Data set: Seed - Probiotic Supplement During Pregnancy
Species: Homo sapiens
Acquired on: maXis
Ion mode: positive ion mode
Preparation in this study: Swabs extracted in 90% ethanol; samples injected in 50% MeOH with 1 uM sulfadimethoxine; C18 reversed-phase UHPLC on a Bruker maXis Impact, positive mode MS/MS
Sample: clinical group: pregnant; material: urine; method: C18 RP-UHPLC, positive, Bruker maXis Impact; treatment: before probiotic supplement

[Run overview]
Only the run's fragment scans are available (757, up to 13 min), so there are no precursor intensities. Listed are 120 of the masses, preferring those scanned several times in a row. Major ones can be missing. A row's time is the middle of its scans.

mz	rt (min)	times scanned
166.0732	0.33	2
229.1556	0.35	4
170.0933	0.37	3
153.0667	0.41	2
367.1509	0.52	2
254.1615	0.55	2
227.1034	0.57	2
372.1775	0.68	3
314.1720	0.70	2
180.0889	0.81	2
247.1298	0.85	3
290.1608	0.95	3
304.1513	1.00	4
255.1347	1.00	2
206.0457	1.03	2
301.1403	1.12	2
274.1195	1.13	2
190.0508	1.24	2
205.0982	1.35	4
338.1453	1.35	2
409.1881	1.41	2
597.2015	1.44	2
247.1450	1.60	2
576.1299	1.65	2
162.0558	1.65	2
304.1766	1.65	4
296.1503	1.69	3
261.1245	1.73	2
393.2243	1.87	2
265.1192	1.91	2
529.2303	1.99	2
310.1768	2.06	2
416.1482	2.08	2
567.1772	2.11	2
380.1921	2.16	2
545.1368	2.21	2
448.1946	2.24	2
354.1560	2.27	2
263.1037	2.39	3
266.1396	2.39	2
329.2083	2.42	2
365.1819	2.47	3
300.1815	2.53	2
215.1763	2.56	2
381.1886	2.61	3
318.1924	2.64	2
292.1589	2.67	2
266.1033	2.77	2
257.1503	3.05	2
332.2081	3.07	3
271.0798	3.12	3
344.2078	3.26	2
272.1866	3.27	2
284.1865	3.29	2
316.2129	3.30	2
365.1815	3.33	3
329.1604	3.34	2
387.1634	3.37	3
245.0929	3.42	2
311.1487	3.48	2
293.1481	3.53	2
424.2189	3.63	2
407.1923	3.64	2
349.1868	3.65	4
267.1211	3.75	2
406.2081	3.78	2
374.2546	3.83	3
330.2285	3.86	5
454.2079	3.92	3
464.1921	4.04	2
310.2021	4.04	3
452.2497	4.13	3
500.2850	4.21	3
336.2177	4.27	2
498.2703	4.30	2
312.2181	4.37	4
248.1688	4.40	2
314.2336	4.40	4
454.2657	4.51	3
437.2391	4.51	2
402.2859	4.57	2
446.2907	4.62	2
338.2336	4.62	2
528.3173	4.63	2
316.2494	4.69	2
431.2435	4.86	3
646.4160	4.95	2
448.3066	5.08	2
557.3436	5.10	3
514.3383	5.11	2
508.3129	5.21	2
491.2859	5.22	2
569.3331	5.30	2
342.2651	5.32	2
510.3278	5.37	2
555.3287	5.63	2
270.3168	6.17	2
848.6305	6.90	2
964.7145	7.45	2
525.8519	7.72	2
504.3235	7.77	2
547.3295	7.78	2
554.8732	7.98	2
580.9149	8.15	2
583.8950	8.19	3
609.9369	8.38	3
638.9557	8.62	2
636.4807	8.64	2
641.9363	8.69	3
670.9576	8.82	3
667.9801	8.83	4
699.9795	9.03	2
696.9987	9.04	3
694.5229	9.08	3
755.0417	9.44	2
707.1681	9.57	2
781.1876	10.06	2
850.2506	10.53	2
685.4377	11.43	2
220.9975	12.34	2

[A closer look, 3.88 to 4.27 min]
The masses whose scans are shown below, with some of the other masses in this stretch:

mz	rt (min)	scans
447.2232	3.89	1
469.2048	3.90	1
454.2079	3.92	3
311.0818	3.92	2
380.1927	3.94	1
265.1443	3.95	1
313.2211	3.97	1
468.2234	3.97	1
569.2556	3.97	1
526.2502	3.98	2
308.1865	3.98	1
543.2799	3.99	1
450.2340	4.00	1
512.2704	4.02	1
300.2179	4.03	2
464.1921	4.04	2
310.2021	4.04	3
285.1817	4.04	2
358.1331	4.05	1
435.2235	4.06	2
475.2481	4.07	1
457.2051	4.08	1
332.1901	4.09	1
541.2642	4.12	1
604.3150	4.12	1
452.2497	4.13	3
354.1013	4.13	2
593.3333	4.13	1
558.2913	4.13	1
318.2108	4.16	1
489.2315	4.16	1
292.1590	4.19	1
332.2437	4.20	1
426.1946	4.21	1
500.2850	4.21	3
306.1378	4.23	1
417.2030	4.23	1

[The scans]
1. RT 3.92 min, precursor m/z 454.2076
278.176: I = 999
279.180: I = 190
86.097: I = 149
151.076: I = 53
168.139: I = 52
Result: Likely formula C22H31NO9 ([M+H]+, ion C22H32NO9+). Confidence 0.99. Class: Organooxygen compounds.
Annotated peaks: m/z 86.097 C5H12N+; m/z 151.076 C9H11O2+; m/z 168.139 C10H18NO+; m/z 278.176 C16H24NO3+
Chance of each structure for C22H31NO9 [M+H]+: O=C(O)C1OC(Oc2cc(CCCCC(=O)N3CCCCC3)ccc2O)C(O)C(O)C1O (in silico) 0.12; O=C(O)C1OC(Oc2ccc(CCCCC(=O)N3CCCCC3)cc2O)C(O)C(O)C1O (in silico) 0.10; something else 0.78

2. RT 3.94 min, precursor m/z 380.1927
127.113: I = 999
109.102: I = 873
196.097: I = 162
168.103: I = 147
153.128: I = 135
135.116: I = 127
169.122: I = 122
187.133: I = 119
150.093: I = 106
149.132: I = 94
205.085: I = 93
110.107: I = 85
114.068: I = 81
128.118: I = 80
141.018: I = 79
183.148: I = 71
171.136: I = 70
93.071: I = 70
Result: Likely formula C16H26O9 ([M+NH4]+, ion C16H30NO9+). Confidence 0.78.
Annotated peaks: m/z 93.071 C7H9+; m/z 109.102 C8H13+; m/z 127.113 C8H15O+; m/z 150.093 C9H12NO+; m/z 153.128 C10H17O+; m/z 168.103 C9H14NO2+; m/z 169.122 C10H17O2+; m/z 187.133 C10H19O3+; m/z 196.097 C10H14NO3+

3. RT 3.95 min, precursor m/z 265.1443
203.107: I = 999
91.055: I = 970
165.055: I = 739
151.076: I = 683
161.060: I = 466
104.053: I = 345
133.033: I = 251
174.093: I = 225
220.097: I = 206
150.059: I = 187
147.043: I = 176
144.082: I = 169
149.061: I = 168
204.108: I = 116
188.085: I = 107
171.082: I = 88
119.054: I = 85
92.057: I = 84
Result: The ion is C15H21O4+. Confidence 0.99.
Annotated peaks: m/z 91.055 C7H7+; m/z 149.061 C9H9O2+; m/z 151.076 C9H11O2+; m/z 161.060 C10H9O2+; m/z 165.055 C9H9O3+; m/z 171.082 C12H11O+; m/z 188.085 C12H12O2+•; m/z 203.107 C13H15O2+

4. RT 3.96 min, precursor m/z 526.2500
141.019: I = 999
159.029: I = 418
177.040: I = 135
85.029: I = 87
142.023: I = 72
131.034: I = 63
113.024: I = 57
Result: Likely formula C22H36O13 ([M+NH4]+, ion C22H40NO13+). Confidence 0.95.
Annotated peaks: m/z 85.029 C4H5O2+; m/z 113.024 C5H5O3+; m/z 131.034 C5H7O4+; m/z 141.019 C6H5O4+; m/z 159.029 C6H7O5+; m/z 177.040 C6H9O6+

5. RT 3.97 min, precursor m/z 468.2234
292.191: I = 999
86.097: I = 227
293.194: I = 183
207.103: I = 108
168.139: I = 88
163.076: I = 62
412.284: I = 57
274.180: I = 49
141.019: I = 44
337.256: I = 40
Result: Likely formula C23H33NO9 ([M+H]+, ion C23H34NO9+). Confidence 0.85.
Annotated peaks: m/z 86.097 C5H12N+; m/z 141.019 C6H5O4+; m/z 163.076 C10H11O2+; m/z 168.139 C10H18NO+; m/z 207.103 C12H15O3+; m/z 274.180 C17H24NO2+; m/z 292.191 C17H26NO3+
Chance of each structure for C23H33NO9 [M+H]+: COc1cc(CCCCC(=O)N2CCCCC2)ccc1OC1OC(C(=O)O)C(O)C(O)C1O (in silico) 0.21; something else 0.79

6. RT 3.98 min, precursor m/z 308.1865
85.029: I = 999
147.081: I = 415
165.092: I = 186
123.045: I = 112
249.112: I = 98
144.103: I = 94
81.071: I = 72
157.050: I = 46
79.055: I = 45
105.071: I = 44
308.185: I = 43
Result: The ion is C17H26NO4+. Confidence 1.00.
Annotated peaks: m/z 79.055 C6H7+; m/z 81.071 C6H9+; m/z 85.029 C4H5O2+; m/z 105.071 C8H9+; m/z 123.045 C7H7O2+; m/z 144.103 C7H14NO2+; m/z 147.081 C10H11O+; m/z 157.050 C7H9O4+; m/z 165.092 C10H13O2+; m/z 249.112 C14H17O4+; m/z 308.185 C17H26NO4+ (precursor)

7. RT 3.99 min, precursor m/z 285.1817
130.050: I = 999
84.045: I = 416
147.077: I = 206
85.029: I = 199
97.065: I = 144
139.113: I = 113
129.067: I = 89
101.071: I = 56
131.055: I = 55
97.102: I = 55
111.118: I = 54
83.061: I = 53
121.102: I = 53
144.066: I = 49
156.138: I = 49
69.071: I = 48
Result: The ion is C14H25N2O4+. Confidence 1.00. Class: Carboxylic acids and derivatives.
Annotated peaks: m/z 69.071 C5H9+; m/z 83.061 C4H7N2+; m/z 84.045 C4H6NO+; m/z 85.029 C4H5O2+; m/z 97.065 C6H9O+; m/z 97.102 C7H13+; m/z 101.071 C4H9N2O+; m/z 111.118 C8H15+; m/z 121.102 C9H13+; m/z 129.067 C5H9N2O2+; m/z 130.050 C5H8NO3+; m/z 139.113 C9H15O+; m/z 144.066 C6H10NO3+; m/z 147.077 C5H11N2O3+; m/z 156.138 C9H18NO+

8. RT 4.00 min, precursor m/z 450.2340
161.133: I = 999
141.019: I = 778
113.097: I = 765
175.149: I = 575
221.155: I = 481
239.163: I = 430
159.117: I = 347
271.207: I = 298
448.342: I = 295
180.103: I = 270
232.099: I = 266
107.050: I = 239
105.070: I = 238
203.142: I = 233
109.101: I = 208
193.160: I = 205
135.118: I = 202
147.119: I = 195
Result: The ion is C20H36NO10+. Confidence 0.93.
Annotated peaks: m/z 105.070 C8H9+; m/z 107.050 C7H7O+; m/z 109.101 C8H13+; m/z 113.097 C7H13O+; m/z 135.118 C10H15+; m/z 141.019 C6H5O4+; m/z 161.133 C12H17+; m/z 175.149 C13H19+; m/z 180.103 C10H14NO2+; m/z 193.160 C13H21O+; m/z 221.155 C14H21O2+; m/z 232.099 C13H14NO3+; m/z 271.207 C19H27O+

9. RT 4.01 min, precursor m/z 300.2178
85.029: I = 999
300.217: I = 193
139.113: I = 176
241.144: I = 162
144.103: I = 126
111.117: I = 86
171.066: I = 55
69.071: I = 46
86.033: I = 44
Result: Lipid: CAR 9:1 (C16H29NO4, [M+H]+).
Annotated peaks: m/z 69.071 C5H9+; m/z 85.029 C4H5O2+; m/z 111.117 C8H15+; m/z 139.113 C9H15O+; m/z 144.103 C7H14NO2+; m/z 171.066 C8H11O4+; m/z 241.144 C13H21O4+; m/z 300.217 C16H30NO4+ (precursor)

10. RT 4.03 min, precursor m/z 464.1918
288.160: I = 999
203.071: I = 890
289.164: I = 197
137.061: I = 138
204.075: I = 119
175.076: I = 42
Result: Likely formula C23H29NO9 ([M+H]+, ion C23H30NO9+). Confidence 0.98. Class: Organooxygen compounds.
Annotated peaks: m/z 137.061 C8H9O2+; m/z 175.076 C11H11O2+; m/z 203.071 C12H11O3+; m/z 288.160 C17H22NO3+
Chance of each structure for C23H29NO9 [M+H]+: COc1cc(C=CC=CC(=O)N2CCCCC2)ccc1OC1OC(C(=O)O)C(O)C(O)C1O (in silico) 0.21; COc1ccc(C=CC=CC(=O)N2CCCCC2)cc1OC1OC(C(=O)O)C(O)C(O)C1O (in silico) 0.03; something else 0.76

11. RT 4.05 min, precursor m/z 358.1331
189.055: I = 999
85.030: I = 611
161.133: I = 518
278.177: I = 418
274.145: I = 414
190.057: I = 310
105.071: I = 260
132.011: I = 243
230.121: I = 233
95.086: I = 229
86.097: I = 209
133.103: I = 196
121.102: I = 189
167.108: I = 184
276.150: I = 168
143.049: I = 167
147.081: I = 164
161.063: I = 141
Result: Likely formula C16H23NO6S ([M+H]+, ion C16H24NO6S+). A better scan would help confirm this. Confidence 0.91.
Annotated peaks: m/z 86.097 C5H12N+; m/z 95.086 C7H11+; m/z 105.071 C8H9+; m/z 121.102 C9H13+; m/z 132.011 C4H6NO2S+; m/z 133.103 C10H13+; m/z 147.081 C10H11O+; m/z 161.133 C12H17+; m/z 167.108 C10H15O2+; m/z 230.121 C11H20NO2S+; m/z 274.145 C16H20NO3+; m/z 278.177 C16H24NO3+
Chance of each structure for C16H23NO6S [M+H]+: Desmethyltetrahydropiperine sulfate, O=C(CCCCc1ccc(O)c(OS(=O)(=O)O)c1)N1CCCCC1 0.38; O=C(CCCCc1ccc(OS(=O)(=O)O)c(O)c1)N1CCCCC1 (in silico) 0.06; something else 0.56

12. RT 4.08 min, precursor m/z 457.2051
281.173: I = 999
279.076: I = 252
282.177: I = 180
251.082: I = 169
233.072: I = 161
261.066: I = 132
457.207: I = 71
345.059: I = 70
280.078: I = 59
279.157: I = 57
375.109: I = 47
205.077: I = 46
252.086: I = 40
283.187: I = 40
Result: Tentative composition C20H34NaO10+. This ion alone may not settle the call. Confidence 0.82.
Annotated peaks: m/z 279.157 C14H24NaO4+; m/z 281.173 C14H26NaO4+; m/z 457.207 C20H34NaO10+ (precursor)

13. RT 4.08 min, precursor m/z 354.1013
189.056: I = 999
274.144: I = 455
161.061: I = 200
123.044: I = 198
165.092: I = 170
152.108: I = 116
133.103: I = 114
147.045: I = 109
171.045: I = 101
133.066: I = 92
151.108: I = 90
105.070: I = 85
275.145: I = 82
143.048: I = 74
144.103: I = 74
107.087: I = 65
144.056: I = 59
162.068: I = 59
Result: Likely formula C16H19NO6S ([M+H]+, ion C16H20NO6S+). Confidence 0.95.
Annotated peaks: m/z 105.070 C8H9+; m/z 107.087 C8H11+; m/z 123.044 C7H7O2+; m/z 133.066 C9H9O+; m/z 133.103 C10H13+; m/z 144.103 C7H14NO2+; m/z 147.045 C9H7O2+; m/z 152.108 C9H14NO+; m/z 161.061 C10H9O2+; m/z 165.092 C10H13O2+; m/z 171.045 C11H7O2+; m/z 189.056 C11H9O3+; m/z 274.144 C16H20NO3+
Chance of each structure for C16H19NO6S [M+H]+: O=C(C=CC=Cc1ccc(O)c(OS(=O)(=O)O)c1)N1CCCCC1 (in silico) 0.08; O=C(C=CC=Cc1ccc(OS(=O)(=O)O)c(O)c1)N1CCCCC1 (in silico) 0.07; something else 0.85

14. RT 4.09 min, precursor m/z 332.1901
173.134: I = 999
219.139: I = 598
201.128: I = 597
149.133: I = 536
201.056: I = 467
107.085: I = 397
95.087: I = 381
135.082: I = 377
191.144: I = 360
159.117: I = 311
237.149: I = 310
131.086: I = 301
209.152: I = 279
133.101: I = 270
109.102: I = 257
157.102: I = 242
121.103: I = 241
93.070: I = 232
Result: The ion is C16H30NO4S+. Confidence 0.90.
Annotated peaks: m/z 93.070 C7H9+; m/z 95.087 C7H11+; m/z 107.085 C8H11+; m/z 109.102 C8H13+; m/z 131.086 C10H11+; m/z 133.101 C10H13+; m/z 135.082 C9H11O+; m/z 149.133 C11H17+; m/z 157.102 C12H13+; m/z 159.117 C12H15+; m/z 173.134 C13H17+; m/z 191.144 C13H19O+; m/z 201.128 C14H17O+; m/z 219.139 C14H19O2+; m/z 237.149 C14H21O3+

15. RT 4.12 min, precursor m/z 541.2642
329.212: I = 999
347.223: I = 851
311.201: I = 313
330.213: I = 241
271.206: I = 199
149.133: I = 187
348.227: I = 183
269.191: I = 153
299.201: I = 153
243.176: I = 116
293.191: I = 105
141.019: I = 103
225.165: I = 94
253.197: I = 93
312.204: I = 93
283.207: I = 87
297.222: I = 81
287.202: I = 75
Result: Tentatively CC12CCC(OC3OC(C(=O)O)C(O)C(O)C3O)CC1CCC1C2C(=O)CC2(C)C1CCC2(O)C(=O)CO or a related isomer (C27H40O11, [M+H]+). Confidence 0.51. Class: Steroids and steroid derivatives.
Annotated peaks: m/z 141.019 C6H5O4+; m/z 149.133 C11H17+; m/z 225.165 C17H21+; m/z 243.176 C17H23O+; m/z 253.197 C19H25+; m/z 269.191 C19H25O+; m/z 271.206 C19H27O+; m/z 283.207 C20H27O+; m/z 287.202 C19H27O2+; m/z 293.191 C21H25O+; m/z 297.222 C21H29O+; m/z 299.201 C20H27O2+; m/z 311.201 C21H27O2+; m/z 329.212 C21H29O3+; m/z 347.223 C21H31O4+
Chance of each structure for C27H40O11 [M+H]+: CC12CCC(OC3OC(C(=O)O)C(O)C(O)C3O)CC1CCC1C2C(=O)CC2(C)C1CCC2(O)C(=O)CO 0.33; CC12CCC(O)CC1CCC1C2C(=O)CC2(C)C1CCC2(O)C(=O)COC1OC(C(=O)O)C(O)C(O)C1O 0.23; something else 0.44

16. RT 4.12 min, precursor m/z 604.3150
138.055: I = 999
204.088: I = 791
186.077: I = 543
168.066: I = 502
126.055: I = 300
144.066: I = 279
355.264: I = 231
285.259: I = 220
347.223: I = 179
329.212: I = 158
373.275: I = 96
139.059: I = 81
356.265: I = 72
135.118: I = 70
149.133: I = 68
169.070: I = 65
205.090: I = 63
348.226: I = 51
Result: Small ions: 149.133 C11H17+, 144.066 C6H10NO3+, 135.118 C10H15+. Formula candidates: C29H50NO10S+, score 0.18.

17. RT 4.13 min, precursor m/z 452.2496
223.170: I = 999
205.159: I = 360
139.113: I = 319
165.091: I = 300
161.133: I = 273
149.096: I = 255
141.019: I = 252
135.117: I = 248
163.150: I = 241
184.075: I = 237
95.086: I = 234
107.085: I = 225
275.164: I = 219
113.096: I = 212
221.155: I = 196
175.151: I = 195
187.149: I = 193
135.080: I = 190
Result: Likely formula C20H34O10 ([M+NH4]+, ion C20H38NO10+). Confidence 0.88.
Annotated peaks: m/z 95.086 C7H11+; m/z 107.085 C8H11+; m/z 113.096 C7H13O+; m/z 135.117 C10H15+; m/z 139.113 C9H15O+; m/z 141.019 C6H5O4+; m/z 149.096 C10H13O+; m/z 161.133 C12H17+; m/z 165.091 C10H13O2+; m/z 187.149 C14H19+; m/z 205.159 C14H21O+; m/z 221.155 C14H21O2+; m/z 223.170 C14H23O2+

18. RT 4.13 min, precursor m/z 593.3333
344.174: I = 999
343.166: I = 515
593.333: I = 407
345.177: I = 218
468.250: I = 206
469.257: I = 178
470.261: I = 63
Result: Likely formula C33H44N4O6 ([M+H]+, ion C33H45N4O6+). Confidence 0.88. Class: Tetrapyrroles and derivatives.
Annotated peaks: m/z 343.166 C19H23N2O4+; m/z 344.174 C19H24N2O4+•; m/z 468.250 C26H34N3O5+; m/z 469.257 C26H35N3O5+•; m/z 593.333 C33H45N4O6+ (precursor)
Chance of each structure for C33H44N4O6 [M+H]+: CCC1=C(C)C(=O)NC1CC1=NC(=Cc2[nH]c(CC3NC(=O)C(CC)C3C)c(C)c2CCC(=O)O)C(CCC(=O)O)=C1C (in silico) 0.12; CCC=C(C)C(Cc1[nH]c(C=C2N=C(CC3NC(=O)C(C)=C3CC)C(C)=C2CCC(=O)O)c(CCC(=O)O)c1C)NC=O 0.04; something else 0.84

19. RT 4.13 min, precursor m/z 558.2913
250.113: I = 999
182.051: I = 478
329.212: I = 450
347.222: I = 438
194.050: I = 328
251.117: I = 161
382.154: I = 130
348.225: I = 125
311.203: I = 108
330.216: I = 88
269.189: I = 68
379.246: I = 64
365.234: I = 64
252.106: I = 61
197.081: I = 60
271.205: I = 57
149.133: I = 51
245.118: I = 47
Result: Appears at about the same time as scan 15, and the two masses fit one molecule, C27H40O11, as [M+H]+ there and [M+NH4]+ here. The ion is then C27H44NO11+.

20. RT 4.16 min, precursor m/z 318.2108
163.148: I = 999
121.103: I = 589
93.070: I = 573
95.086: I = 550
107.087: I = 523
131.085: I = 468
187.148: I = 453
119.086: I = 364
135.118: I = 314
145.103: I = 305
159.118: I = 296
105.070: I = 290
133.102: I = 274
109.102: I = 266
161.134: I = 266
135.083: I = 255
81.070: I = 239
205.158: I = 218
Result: Tentative composition C16H32NO3S+. Confidence 0.50.
Annotated peaks: m/z 81.070 C6H9+; m/z 93.070 C7H9+; m/z 95.086 C7H11+; m/z 105.070 C8H9+; m/z 107.087 C8H11+; m/z 109.102 C8H13+; m/z 119.086 C9H11+; m/z 133.102 C10H13+; m/z 135.118 C10H15+; m/z 159.118 C12H15+; m/z 161.134 C12H17+; m/z 163.148 C12H19+; m/z 187.148 C14H19+

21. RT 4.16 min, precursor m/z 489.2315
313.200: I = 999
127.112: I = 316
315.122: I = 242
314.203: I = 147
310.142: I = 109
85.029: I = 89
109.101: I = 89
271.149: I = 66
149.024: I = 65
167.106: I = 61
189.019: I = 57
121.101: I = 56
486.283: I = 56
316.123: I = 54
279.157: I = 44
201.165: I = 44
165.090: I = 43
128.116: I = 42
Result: Mass differences fit C6H8O6 to 313.200. Small ions: 121.101 C9H13+, 109.101 C8H13+, 85.029 C4H5O2+.

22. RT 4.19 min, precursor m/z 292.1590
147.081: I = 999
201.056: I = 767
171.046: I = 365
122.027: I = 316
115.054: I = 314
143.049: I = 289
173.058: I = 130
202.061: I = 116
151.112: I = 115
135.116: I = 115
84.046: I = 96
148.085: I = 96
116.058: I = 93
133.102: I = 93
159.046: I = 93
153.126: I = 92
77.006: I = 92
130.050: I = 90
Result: Small ions: 133.102 C10H13+, 130.050 C5H8NO3+, 115.054 C9H7+, 84.046 C4H6NO+.

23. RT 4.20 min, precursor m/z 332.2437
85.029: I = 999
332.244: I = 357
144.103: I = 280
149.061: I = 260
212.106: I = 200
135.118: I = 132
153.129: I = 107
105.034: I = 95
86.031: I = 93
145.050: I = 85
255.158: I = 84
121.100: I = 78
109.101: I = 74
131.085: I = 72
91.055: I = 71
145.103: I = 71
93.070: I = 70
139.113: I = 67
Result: Fragments are those of a acylcarnitine. Mass fits CAR 10:0;O, C17H33NO5, as [M+H]+. Only the carbons, unsaturation and extra oxygens of the chain are known.
Annotated peaks: m/z 85.029 C4H5O2+; m/z 91.055 C7H7+; m/z 93.070 C7H9+; m/z 105.034 C7H5O+; m/z 109.101 C8H13+; m/z 135.118 C10H15+; m/z 139.113 C9H15O+; m/z 144.103 C7H14NO2+; m/z 145.050 C6H9O4+; m/z 145.103 C11H13+; m/z 149.061 C9H9O2+; m/z 153.129 C10H17O+; m/z 332.244 C17H34NO5+ (precursor)

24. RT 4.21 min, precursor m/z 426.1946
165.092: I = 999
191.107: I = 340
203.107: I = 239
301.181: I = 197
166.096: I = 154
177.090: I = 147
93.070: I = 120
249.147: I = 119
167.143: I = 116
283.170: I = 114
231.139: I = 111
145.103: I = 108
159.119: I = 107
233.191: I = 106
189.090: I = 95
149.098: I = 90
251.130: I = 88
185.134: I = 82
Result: Small ions: 145.103 C11H13+, 93.070 C7H9+.

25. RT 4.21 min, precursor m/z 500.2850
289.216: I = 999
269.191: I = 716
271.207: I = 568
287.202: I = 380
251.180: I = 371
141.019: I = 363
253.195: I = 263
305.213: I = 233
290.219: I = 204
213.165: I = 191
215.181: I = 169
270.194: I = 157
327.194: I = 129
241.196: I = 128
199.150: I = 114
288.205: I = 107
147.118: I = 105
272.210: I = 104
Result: Tentative composition C25H42NO9+. A better scan would help confirm this. Confidence 0.67.
Annotated peaks: m/z 141.019 C6H5O4+; m/z 147.118 C11H15+; m/z 199.150 C15H19+; m/z 213.165 C16H21+; m/z 215.181 C16H23+; m/z 241.196 C18H25+; m/z 251.180 C19H23+; m/z 269.191 C19H25O+; m/z 271.207 C19H27O+; m/z 287.202 C19H27O2+; m/z 289.216 C19H29O2+; m/z 305.213 C19H29O3+
Chance of each structure for C25H38O9 [M+NH4]+: 11-beta-hydroxyandrosterone-3-glucuronide, CC12CC(O)C3C(CCC4CC(OC5OC(C(=O)O)C(O)C(O)C5O)CCC43C)C1CCC2=O 0.21; something else 0.79

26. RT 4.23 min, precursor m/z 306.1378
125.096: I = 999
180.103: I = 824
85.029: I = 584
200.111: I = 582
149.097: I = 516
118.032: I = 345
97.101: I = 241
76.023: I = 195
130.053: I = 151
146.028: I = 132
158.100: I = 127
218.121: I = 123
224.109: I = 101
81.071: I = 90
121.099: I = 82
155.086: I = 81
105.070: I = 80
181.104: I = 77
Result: Likely formula C13H23NO5S ([M+H]+, ion C13H24NO5S+). A better scan would help confirm this. Confidence 0.82.
Annotated peaks: m/z 76.023 C2H6NS+; m/z 81.071 C6H9+; m/z 85.029 C4H5O2+; m/z 97.101 C7H13+; m/z 105.070 C8H9+; m/z 118.032 C4H8NOS+; m/z 125.096 C8H13O+; m/z 146.028 C5H8NO2S+; m/z 149.097 C10H13O+; m/z 155.086 C12H11+; m/z 158.100 C8H16NS+; m/z 180.103 C10H14NO2+; m/z 200.111 C10H18NOS+; m/z 218.121 C10H20NO2S+

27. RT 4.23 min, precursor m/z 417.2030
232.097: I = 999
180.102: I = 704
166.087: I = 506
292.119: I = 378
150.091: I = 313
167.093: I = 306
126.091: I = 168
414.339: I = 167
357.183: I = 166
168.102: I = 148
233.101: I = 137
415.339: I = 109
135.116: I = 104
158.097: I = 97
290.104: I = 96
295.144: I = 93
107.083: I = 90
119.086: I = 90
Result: Likely formula C22H28N2O6 ([M+H]+, ion C22H29N2O6+). Confidence 0.75.
Annotated peaks: m/z 119.086 C9H11+; m/z 158.097 C11H12N+; m/z 166.087 C9H12NO2+; m/z 167.093 C6H15O5+; m/z 168.102 C9H14NO2+; m/z 180.102 C10H14NO2+; m/z 232.097 C13H14NO3+; m/z 290.104 C15H16NO5+; m/z 292.119 C15H18NO5+; m/z 357.183 C20H25N2O4+

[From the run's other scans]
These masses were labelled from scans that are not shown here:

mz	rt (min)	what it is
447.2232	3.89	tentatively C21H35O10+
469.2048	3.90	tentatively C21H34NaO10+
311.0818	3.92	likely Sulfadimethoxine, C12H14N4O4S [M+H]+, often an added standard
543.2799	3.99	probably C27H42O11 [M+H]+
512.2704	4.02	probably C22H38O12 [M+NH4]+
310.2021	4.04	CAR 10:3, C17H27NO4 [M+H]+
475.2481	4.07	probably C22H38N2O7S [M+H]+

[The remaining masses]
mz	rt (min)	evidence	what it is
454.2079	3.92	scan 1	probably C22H31NO9 [M+H]+
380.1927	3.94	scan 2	probably C16H26O9 [M+NH4]+
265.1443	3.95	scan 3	C15H21O4+
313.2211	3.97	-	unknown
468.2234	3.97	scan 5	probably C23H33NO9 [M+H]+
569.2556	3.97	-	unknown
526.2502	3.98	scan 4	probably C22H36O13 [M+NH4]+
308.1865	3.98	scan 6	C17H26NO4+
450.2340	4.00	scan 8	C20H36NO10+
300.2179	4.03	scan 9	CAR 9:1, C16H29NO4 [M+H]+
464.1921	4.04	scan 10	probably C23H29NO9 [M+H]+
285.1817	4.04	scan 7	C14H25N2O4+
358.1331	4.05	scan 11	probably C16H23NO6S [M+H]+
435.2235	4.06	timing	probably [M+H]+ of the molecule that gives 452.2497 (C20H34O10)
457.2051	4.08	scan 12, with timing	probably [M+Na]+ of the molecule that gives 452.2497 (C20H34O10)
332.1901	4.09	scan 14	C16H30NO4S+
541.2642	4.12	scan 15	tentatively CC12CCC(OC3OC(C(=O)O)C(O)C(O)C3O)CC1CCC1C2C(=O)CC2(C)C1CCC2(O)C(=O)CO or an isomer, C27H40O11 [M+H]+
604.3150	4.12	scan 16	unknown
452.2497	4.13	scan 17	probably C20H34O10 [M+NH4]+
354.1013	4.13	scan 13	probably C16H19NO6S [M+H]+
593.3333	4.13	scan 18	probably C33H44N4O6 [M+H]+
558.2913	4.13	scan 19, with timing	probably [M+NH4]+ of the molecule that gives 541.2642 (C27H40O11)
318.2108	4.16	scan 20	tentatively C16H32NO3S+
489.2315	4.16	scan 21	unknown
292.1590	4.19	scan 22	unknown
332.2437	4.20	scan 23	CAR 10:0;O, C17H33NO5 [M+H]+
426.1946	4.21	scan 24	unknown
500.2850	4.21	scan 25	tentatively C25H42NO9+
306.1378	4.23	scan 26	probably C13H23NO5S [M+H]+
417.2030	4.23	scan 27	probably C22H28N2O6 [M+H]+

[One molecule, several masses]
- At 4.12 min, 2 masses probably come from one molecule, tentatively CC12CCC(OC3OC(C(=O)O)C(O)C(O)C3O)CC1CCC1C2C(=O)CC2(C)C1CCC2(O)C(=O)CO or an isomer (C27H40O11): 541.2642 [M+H]+ and 558.2913 [M+NH4]+.
- At 4.13 min, 3 masses probably come from one molecule, C20H34O10: 452.2497 [M+NH4]+, 435.2235 [M+H]+ and 457.2051 [M+Na]+.